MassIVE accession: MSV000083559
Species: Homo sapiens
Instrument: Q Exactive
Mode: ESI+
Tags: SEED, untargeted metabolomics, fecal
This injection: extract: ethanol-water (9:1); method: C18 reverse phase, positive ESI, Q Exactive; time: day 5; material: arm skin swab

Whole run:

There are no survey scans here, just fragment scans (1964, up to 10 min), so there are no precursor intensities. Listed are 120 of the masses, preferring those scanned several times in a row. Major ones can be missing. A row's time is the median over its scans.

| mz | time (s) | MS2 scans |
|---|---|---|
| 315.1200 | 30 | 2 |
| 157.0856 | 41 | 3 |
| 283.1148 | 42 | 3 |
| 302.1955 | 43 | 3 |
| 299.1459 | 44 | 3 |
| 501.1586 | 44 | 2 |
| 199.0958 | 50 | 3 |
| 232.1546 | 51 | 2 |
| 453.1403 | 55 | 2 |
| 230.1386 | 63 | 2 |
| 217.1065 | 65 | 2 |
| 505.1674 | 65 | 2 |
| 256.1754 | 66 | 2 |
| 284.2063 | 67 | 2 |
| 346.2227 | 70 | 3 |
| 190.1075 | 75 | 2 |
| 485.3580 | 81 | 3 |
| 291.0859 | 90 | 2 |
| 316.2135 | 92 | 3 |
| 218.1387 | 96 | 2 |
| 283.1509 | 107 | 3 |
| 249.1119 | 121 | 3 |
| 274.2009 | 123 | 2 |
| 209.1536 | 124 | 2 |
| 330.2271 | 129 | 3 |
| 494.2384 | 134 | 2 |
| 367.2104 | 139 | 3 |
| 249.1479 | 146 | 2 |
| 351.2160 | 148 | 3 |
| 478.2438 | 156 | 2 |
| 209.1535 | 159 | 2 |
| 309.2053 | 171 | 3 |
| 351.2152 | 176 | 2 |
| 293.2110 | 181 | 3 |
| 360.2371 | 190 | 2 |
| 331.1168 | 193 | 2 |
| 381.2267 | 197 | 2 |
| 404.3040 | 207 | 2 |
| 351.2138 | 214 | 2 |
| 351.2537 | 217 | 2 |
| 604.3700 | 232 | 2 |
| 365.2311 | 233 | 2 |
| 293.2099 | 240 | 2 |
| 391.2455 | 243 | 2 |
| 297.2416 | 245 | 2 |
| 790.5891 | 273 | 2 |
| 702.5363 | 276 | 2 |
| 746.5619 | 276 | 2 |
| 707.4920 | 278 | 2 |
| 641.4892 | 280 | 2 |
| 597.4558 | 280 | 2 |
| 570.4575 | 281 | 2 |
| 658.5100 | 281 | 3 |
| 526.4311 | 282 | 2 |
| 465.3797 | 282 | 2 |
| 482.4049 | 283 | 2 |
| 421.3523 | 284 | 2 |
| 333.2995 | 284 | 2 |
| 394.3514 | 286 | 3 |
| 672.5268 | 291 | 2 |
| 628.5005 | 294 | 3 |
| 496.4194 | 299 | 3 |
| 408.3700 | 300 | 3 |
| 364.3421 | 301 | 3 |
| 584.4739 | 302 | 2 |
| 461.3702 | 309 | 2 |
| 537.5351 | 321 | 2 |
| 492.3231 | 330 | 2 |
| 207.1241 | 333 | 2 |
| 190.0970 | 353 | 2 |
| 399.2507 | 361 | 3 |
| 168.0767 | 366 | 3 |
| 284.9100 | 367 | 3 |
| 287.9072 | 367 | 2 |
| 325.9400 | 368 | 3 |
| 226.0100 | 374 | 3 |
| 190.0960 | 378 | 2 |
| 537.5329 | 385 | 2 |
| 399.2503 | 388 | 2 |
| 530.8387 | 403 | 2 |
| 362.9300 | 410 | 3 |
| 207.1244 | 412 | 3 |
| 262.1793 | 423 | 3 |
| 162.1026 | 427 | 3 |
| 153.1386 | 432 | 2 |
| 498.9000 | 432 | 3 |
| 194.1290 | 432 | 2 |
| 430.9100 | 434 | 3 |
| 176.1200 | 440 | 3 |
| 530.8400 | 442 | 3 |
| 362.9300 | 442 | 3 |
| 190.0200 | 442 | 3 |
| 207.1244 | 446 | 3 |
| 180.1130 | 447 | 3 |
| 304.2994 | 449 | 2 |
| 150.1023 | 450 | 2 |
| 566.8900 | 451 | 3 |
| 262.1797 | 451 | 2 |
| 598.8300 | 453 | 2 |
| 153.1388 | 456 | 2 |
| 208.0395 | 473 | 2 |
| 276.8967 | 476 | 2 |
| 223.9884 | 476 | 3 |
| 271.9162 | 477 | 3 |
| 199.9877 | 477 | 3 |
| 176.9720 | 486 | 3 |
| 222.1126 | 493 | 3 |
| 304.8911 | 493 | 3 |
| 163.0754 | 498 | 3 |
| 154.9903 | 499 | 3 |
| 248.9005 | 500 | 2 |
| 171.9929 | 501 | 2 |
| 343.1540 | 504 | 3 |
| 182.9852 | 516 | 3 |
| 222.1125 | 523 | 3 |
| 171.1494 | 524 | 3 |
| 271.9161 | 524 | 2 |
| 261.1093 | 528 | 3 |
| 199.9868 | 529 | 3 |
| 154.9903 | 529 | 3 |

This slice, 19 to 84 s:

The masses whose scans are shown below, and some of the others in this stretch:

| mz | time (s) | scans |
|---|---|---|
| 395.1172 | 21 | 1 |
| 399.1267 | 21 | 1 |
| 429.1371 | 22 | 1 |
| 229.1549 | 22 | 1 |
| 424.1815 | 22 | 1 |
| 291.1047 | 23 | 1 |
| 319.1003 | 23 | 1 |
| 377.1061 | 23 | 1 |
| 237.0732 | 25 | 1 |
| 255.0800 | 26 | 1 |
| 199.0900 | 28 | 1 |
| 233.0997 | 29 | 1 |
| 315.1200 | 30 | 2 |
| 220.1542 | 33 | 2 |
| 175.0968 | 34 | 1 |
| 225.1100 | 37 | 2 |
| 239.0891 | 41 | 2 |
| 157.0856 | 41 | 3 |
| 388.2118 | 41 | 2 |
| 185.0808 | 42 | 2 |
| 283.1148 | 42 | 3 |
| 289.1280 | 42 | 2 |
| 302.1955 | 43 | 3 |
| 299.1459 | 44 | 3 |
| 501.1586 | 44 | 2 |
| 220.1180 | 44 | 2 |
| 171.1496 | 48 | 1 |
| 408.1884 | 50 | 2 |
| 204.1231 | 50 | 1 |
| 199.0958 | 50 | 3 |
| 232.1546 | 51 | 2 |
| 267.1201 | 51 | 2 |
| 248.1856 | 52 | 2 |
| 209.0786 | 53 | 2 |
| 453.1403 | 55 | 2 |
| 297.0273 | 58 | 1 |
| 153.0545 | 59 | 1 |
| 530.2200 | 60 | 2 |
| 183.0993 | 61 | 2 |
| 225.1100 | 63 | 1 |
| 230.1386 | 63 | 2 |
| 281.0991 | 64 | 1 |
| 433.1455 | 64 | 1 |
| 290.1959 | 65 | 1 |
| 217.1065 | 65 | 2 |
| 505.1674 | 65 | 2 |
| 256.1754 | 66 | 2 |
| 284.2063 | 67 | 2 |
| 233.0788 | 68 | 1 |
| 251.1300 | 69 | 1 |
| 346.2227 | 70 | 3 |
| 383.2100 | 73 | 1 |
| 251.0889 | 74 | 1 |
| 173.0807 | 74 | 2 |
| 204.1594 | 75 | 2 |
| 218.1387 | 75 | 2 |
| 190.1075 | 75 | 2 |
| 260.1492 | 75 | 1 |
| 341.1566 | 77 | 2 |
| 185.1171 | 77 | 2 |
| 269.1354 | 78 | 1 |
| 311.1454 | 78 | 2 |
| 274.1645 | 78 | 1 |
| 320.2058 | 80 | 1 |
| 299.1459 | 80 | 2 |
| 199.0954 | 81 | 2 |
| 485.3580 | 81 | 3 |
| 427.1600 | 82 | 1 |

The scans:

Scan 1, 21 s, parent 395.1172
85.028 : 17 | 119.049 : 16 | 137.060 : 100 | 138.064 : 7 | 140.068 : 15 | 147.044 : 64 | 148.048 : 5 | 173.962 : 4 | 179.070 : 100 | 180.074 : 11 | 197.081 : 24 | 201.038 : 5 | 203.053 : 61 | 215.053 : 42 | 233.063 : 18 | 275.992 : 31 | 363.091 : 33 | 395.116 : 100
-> Precursor loses CH4O to 363.091, C6H10O5 to 233.063, C6H12O6 to 215.053. By mass alone: 85.028 C4H5O2+. No confident formula. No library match.

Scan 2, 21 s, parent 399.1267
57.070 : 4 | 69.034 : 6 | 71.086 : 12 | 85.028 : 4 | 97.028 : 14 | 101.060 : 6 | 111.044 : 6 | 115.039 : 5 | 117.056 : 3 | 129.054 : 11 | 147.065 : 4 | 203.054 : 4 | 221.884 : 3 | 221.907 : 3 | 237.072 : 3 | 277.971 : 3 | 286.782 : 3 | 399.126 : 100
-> Ion C16H24NaO10+, likely [M+Na]+ of C16H24O10; structure open. A better scan would help confirm this.

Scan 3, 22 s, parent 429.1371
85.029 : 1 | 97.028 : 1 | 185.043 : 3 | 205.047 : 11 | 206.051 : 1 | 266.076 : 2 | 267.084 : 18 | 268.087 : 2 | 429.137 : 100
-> Precursor loses C6H10O5 to 267.084. [M+Na]+ of C17H26O11; a weak lead is COc1cc(C(O)C(O)CO)cc(OC)c1OC1OC(CO)C(O)C(O)C1O or something close to it.

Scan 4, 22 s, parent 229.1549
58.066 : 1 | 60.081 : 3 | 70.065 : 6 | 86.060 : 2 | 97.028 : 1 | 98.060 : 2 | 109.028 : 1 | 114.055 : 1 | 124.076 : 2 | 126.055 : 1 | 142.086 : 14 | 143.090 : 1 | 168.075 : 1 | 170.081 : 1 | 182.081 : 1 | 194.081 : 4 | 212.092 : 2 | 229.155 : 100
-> [M]+ of C11H21N2O3, probably Tmap, CC(C(=O)N1CCCC1C(=O)[O-])[N+](C)(C)C.
Candidates for C11H20N2O3 [M]+, with the chance of each: Tmap, CC(C(=O)N1CCCC1C(=O)[O-])[N+](C)(C)C: 79% | not listed: 21%

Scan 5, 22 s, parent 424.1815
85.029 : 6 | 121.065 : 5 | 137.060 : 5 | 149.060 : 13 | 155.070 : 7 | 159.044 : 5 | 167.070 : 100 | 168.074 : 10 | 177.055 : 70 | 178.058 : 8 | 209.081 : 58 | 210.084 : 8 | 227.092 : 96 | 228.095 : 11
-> Appears at about the same time as scan 3, and together they fit one molecule, C17H26O11, as [M+Na]+ there and [M+NH4]+ here. So this ion is probably C17H30NO11+.
Candidates for C17H26O11 [M+NH4]+, with the chance of each: COc1cc(C(O)C(O)CO)cc(OC)c1OC1OC(CO)C(O)C(O)C1O: 15% | COc1cc(C(O)C(CO)OC2OC(CO)C(O)C(O)C2O)cc(OC)c1O: 13% | COc1cc(C(OC2OC(CO)C(O)C(O)C2O)C(O)CO)cc(OC)c1O: 12% | COc1cc(C(O)C(O)COC2OC(CO)C(O)C(O)C2O)cc(OC)c1O: 3% | not listed: 57%

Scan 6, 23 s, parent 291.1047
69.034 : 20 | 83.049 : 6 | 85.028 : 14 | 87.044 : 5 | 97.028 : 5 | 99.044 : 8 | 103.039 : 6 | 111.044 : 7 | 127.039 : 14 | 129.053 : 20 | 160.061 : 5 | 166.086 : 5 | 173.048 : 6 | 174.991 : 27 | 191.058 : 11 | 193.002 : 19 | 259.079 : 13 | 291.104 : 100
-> Precursor loses CH4O to 259.079, C6H10O5 to 129.053. By mass alone: 103.039 C4H7O3+, 87.044 C4H7O2+, 85.028 C4H5O2+, 69.034 C4H5O+. No confident formula. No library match.

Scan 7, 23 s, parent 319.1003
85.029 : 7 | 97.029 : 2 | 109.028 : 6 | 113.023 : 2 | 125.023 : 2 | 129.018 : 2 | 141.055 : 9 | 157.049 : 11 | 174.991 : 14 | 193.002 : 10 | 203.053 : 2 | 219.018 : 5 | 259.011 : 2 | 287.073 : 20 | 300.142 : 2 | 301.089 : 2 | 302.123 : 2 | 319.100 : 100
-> Precursor loses H2O to 301.089, CH4O to 287.073, C6H10O5 to 157.049. Best ion formula, uncertain: C11H20NaO9+. A better scan would help confirm this.

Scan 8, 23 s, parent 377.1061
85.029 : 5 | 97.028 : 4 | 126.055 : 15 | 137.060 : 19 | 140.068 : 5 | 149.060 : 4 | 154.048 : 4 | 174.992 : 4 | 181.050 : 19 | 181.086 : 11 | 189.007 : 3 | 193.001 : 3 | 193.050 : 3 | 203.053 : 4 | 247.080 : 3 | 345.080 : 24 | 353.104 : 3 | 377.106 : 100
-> Precursor loses CH4O to 345.080. Best ion formula, uncertain: C13H22NaO11+. Another ion of the same compound would help confirm this.

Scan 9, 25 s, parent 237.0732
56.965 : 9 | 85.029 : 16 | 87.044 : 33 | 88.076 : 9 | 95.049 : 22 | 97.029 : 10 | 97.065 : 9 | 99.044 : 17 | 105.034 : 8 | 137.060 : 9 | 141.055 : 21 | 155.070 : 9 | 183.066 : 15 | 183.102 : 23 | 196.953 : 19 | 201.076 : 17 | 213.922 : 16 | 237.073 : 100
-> By mass alone: 88.076 C4H10NO+, 87.044 C4H7O2+, 85.029 C4H5O2+. No confident formula. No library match.

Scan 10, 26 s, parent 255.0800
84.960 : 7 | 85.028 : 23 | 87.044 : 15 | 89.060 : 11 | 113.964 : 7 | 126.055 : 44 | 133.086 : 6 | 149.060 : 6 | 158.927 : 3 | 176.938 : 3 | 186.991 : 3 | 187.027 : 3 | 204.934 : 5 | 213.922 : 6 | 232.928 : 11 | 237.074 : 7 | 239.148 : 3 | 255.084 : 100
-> By mass alone: 89.060 C4H9O2+, 87.044 C4H7O2+, 85.028 C4H5O2+. Possible markers: 89.060 (polyethylene glycol unit). Tentative formulas, best first: C11H15N2O3S+, score 0.30. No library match.

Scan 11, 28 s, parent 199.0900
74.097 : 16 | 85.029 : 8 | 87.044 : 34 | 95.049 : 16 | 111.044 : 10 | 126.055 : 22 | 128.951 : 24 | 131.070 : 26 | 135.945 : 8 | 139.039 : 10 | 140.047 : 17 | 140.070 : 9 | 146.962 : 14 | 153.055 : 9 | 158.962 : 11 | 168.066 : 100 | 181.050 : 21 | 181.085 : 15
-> By mass alone: 74.097 C4H12N+. No confident formula. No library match.

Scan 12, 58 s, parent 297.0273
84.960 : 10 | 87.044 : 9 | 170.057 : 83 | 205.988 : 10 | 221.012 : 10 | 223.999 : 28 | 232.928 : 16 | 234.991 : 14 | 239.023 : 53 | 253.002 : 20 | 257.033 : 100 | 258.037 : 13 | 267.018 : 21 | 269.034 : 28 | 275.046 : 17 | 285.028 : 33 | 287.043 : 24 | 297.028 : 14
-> Precursor loses CO to 269.034, CH2O to 267.018. By mass alone: 87.044 C4H7O2+. Tentative formulas, best first: C9H13O9S+, score 0.20; C12H10ClN2O5+, score 0.09. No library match.

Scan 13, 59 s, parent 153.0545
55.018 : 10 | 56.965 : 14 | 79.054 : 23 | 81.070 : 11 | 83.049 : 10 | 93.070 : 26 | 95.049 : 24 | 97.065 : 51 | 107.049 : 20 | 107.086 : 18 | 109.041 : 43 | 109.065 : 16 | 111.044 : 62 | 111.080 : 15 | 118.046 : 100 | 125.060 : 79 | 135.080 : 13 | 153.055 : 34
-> Precursor loses CO to 125.060, C2H2O to 111.044, CH2O2 to 107.049, C2H2O3 to 79.054. Ion formula C8H9O3+; adduct and structure open.

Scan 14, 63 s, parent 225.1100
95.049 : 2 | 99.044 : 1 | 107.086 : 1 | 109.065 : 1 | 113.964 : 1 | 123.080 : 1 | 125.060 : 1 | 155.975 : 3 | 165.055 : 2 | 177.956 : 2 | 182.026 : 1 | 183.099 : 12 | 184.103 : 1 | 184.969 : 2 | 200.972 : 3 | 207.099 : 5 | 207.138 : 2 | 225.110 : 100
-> Precursor loses H2O to 207.099, C2H2O to 183.099. Ion C10H18NaO4+, likely [M+Na]+ of C10H18O4; structure open. A better scan would help confirm this.

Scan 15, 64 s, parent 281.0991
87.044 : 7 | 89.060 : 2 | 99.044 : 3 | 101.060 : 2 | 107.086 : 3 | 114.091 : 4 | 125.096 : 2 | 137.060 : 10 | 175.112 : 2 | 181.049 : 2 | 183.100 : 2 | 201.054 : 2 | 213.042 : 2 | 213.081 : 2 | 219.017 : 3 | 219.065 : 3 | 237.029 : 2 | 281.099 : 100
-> Ion C10H13N6O4+, likely [M+H]+ of C10H12N6O4; structure open. A better scan would help confirm this.
Candidates for C10H12N6O4 [M+H]+, with the chance of each: 3-hydroxy-2-(7H-purin-6-ylcarbamoylamino)butanoic acid, CC(O)C(NC(=O)Nc1ncnc2nc[nH]c12)C(=O)O: 25% | 5-(6-aminopurin-9-yl)-3,4-dihydroxyoxolane-2-carboxamide, NC(=O)C1OC(n2cnc3c(N)ncnc32)C(O)C1O: 4% | 3-hydroxy-2-(7H-purin-2-ylcarbamoylamino)butanoic acid, CC(O)C(NC(=O)Nc1ncc2[nH]cnc2n1)C(=O)O: 3% | not listed: 68%

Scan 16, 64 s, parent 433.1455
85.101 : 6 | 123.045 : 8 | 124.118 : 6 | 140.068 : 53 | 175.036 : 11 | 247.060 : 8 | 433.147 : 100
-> By mass alone: 123.045 C7H7O2+, 85.101 C6H13+. Tentative formulas, best first: C15H26N2NaO11+, score 0.09. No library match.

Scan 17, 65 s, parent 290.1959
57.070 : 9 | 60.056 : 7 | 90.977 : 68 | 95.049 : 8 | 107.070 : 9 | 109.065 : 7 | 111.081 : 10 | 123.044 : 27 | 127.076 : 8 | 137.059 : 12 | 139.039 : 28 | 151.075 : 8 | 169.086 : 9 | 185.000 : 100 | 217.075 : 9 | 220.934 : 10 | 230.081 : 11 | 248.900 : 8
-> Best ion formula, uncertain: C14H28NO5+. A better scan would help confirm this. Much of the strong signal is not assigned to this ion.

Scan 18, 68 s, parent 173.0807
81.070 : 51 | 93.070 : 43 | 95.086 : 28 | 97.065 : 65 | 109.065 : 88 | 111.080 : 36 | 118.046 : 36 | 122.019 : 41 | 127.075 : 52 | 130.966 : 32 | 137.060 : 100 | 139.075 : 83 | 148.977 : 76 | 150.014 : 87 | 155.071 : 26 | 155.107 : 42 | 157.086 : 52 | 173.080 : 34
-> Precursor loses H2O to 155.071, 2 H2O to 137.060, CH2O2 to 127.075, CH2O2 + H2O to 109.065. Ion formula C8H13O4+; adduct and structure open.

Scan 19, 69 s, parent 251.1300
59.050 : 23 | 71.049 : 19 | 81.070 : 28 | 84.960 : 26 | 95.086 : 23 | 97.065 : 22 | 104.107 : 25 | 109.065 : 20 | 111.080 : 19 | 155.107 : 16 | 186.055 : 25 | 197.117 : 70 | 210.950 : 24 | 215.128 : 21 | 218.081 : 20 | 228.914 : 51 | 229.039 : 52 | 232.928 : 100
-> By mass alone: 155.107 C9H15O2+, 95.086 C7H11+, 81.070 C6H9+, 59.050 C3H7O+. No confident formula. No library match.

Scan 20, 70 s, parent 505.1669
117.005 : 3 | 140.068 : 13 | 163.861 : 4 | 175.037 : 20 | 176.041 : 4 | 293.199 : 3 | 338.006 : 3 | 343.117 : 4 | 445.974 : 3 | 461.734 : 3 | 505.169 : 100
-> Best ion formula, uncertain: C23H30NaO11+. A better scan would help confirm this.

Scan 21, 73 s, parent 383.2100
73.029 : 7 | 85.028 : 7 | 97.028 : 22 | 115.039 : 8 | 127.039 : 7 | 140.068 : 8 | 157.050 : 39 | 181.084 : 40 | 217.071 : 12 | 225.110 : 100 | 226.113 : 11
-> By mass alone: 115.039 C5H7O3+, 85.028 C4H5O2+, 73.029 C3H5O2+. No confident formula. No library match.

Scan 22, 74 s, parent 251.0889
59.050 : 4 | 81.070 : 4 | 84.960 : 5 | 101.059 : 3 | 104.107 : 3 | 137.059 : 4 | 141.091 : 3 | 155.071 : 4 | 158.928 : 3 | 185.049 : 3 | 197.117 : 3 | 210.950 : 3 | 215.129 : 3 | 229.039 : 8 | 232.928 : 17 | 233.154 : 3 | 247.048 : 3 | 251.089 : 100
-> Best ion formula, uncertain: C11H16NaO5+. A better scan would help confirm this.

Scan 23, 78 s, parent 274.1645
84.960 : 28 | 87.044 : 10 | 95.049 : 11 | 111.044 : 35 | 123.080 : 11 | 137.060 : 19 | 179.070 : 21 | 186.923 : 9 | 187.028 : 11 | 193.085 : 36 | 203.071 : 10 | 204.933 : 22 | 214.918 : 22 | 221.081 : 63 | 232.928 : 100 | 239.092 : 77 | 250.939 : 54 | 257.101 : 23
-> Best ion formula, uncertain: C13H24NO5+. Much of the strong signal is not assigned to this ion.

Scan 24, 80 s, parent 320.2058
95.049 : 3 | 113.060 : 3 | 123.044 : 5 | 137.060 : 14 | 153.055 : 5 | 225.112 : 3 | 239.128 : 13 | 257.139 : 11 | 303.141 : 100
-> Best ion formula, uncertain: C15H30NO6+. A better scan would help confirm this. Much of the strong signal is not assigned to this ion.

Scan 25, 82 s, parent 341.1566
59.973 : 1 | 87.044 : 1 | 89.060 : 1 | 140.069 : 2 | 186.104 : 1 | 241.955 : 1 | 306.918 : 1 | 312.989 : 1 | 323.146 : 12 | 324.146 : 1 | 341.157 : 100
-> Precursor loses H2O to 323.146. By mass alone: 89.060 C4H9O2+, 87.044 C4H7O2+. No confident formula. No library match.

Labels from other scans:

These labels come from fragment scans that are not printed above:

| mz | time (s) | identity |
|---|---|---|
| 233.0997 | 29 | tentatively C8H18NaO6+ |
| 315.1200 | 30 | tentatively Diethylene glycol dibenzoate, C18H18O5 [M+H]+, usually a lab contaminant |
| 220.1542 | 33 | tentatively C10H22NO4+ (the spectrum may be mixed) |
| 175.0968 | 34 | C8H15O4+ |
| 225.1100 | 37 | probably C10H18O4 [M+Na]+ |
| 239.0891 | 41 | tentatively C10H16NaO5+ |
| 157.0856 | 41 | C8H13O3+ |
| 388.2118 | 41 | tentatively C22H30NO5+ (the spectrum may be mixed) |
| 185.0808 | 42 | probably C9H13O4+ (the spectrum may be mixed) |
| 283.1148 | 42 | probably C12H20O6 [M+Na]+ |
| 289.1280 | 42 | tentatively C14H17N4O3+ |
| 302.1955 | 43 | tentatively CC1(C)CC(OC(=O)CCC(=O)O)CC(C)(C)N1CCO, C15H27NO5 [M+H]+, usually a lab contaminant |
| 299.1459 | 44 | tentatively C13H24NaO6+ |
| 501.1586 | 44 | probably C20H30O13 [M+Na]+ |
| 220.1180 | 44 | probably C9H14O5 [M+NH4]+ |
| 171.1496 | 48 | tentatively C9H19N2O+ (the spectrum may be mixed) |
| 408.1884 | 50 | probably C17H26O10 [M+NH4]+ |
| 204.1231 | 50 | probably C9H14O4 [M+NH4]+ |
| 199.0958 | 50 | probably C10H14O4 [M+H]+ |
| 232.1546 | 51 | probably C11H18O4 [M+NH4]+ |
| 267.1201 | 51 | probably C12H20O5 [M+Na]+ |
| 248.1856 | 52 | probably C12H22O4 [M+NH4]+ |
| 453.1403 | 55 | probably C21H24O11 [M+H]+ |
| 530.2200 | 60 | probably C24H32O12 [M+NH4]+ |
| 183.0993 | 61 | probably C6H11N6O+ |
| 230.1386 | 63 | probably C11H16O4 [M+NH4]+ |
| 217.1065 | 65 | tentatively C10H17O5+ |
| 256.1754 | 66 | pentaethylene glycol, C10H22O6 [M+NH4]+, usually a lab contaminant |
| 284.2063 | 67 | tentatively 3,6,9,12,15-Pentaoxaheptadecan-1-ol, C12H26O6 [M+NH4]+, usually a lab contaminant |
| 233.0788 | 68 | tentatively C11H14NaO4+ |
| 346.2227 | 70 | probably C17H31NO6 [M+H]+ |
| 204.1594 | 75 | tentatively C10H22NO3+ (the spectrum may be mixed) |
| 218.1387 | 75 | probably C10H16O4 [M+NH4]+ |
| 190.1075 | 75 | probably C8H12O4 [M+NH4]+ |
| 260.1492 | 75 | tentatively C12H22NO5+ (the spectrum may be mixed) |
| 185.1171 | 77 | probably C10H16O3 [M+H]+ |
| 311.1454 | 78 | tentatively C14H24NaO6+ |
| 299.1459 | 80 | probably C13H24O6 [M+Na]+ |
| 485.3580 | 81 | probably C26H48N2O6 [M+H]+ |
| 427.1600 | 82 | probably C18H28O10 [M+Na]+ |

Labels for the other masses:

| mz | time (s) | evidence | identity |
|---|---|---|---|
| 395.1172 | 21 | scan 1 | unknown |
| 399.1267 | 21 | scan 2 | probably C16H24O10 [M+Na]+ |
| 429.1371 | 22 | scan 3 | tentatively COc1cc(C(O)C(O)CO)cc(OC)c1OC1OC(CO)C(O)C(O)C1O or an isomer, C17H26O11 [M+Na]+ |
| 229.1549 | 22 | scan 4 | likely Tmap, C11H21N2O3 [M]+ |
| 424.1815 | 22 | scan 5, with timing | probably [M+NH4]+ of the molecule that gives 429.1371 (C17H26O11) |
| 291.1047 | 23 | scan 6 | unknown |
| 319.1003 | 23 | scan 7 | tentatively C11H20NaO9+ |
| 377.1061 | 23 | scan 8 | tentatively C13H22NaO11+ |
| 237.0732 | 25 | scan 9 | unknown |
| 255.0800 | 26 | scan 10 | unknown |
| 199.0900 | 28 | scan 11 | unknown |
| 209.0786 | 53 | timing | probably [M+Na]+ of the molecule that gives 204.1231 (C9H14O4) |
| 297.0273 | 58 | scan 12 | unknown |
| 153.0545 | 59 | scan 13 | C8H9O3+ |
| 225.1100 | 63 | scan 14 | probably C10H18O4 [M+Na]+ |
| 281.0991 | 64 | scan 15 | probably C10H12N6O4 [M+H]+ |
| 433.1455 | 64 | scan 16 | unknown |
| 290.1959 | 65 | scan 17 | tentatively C14H28NO5+ (the spectrum may be mixed) |
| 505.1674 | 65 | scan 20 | tentatively C23H30NaO11+ |
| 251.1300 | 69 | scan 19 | unknown |
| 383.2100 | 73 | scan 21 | unknown |
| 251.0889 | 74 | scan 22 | tentatively C11H16NaO5+ |
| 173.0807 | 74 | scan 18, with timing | probably [M+H]+ of the molecule that gives 190.1075 (C8H12O4) |
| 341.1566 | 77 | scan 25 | unknown |
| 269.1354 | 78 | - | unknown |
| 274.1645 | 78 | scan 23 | tentatively C13H24NO5+ (the spectrum may be mixed) |
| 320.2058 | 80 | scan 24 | tentatively C15H30NO6+ (the spectrum may be mixed) |
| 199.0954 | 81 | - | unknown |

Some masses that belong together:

- At 22 s, 2 masses probably come from one molecule, tentatively COc1cc(C(O)C(O)CO)cc(OC)c1OC1OC(CO)C(O)C(O)C1O or an isomer (C17H26O11): 429.1371 [M+Na]+ and 424.1815 [M+NH4]+.
- At 50 s, 2 masses probably come from one molecule, C9H14O4: 204.1231 [M+NH4]+ and 209.0786 [M+Na]+.
- At 75 s, 2 masses probably come from one molecule, C8H12O4: 190.1075 [M+NH4]+ and 173.0807 [M+H]+.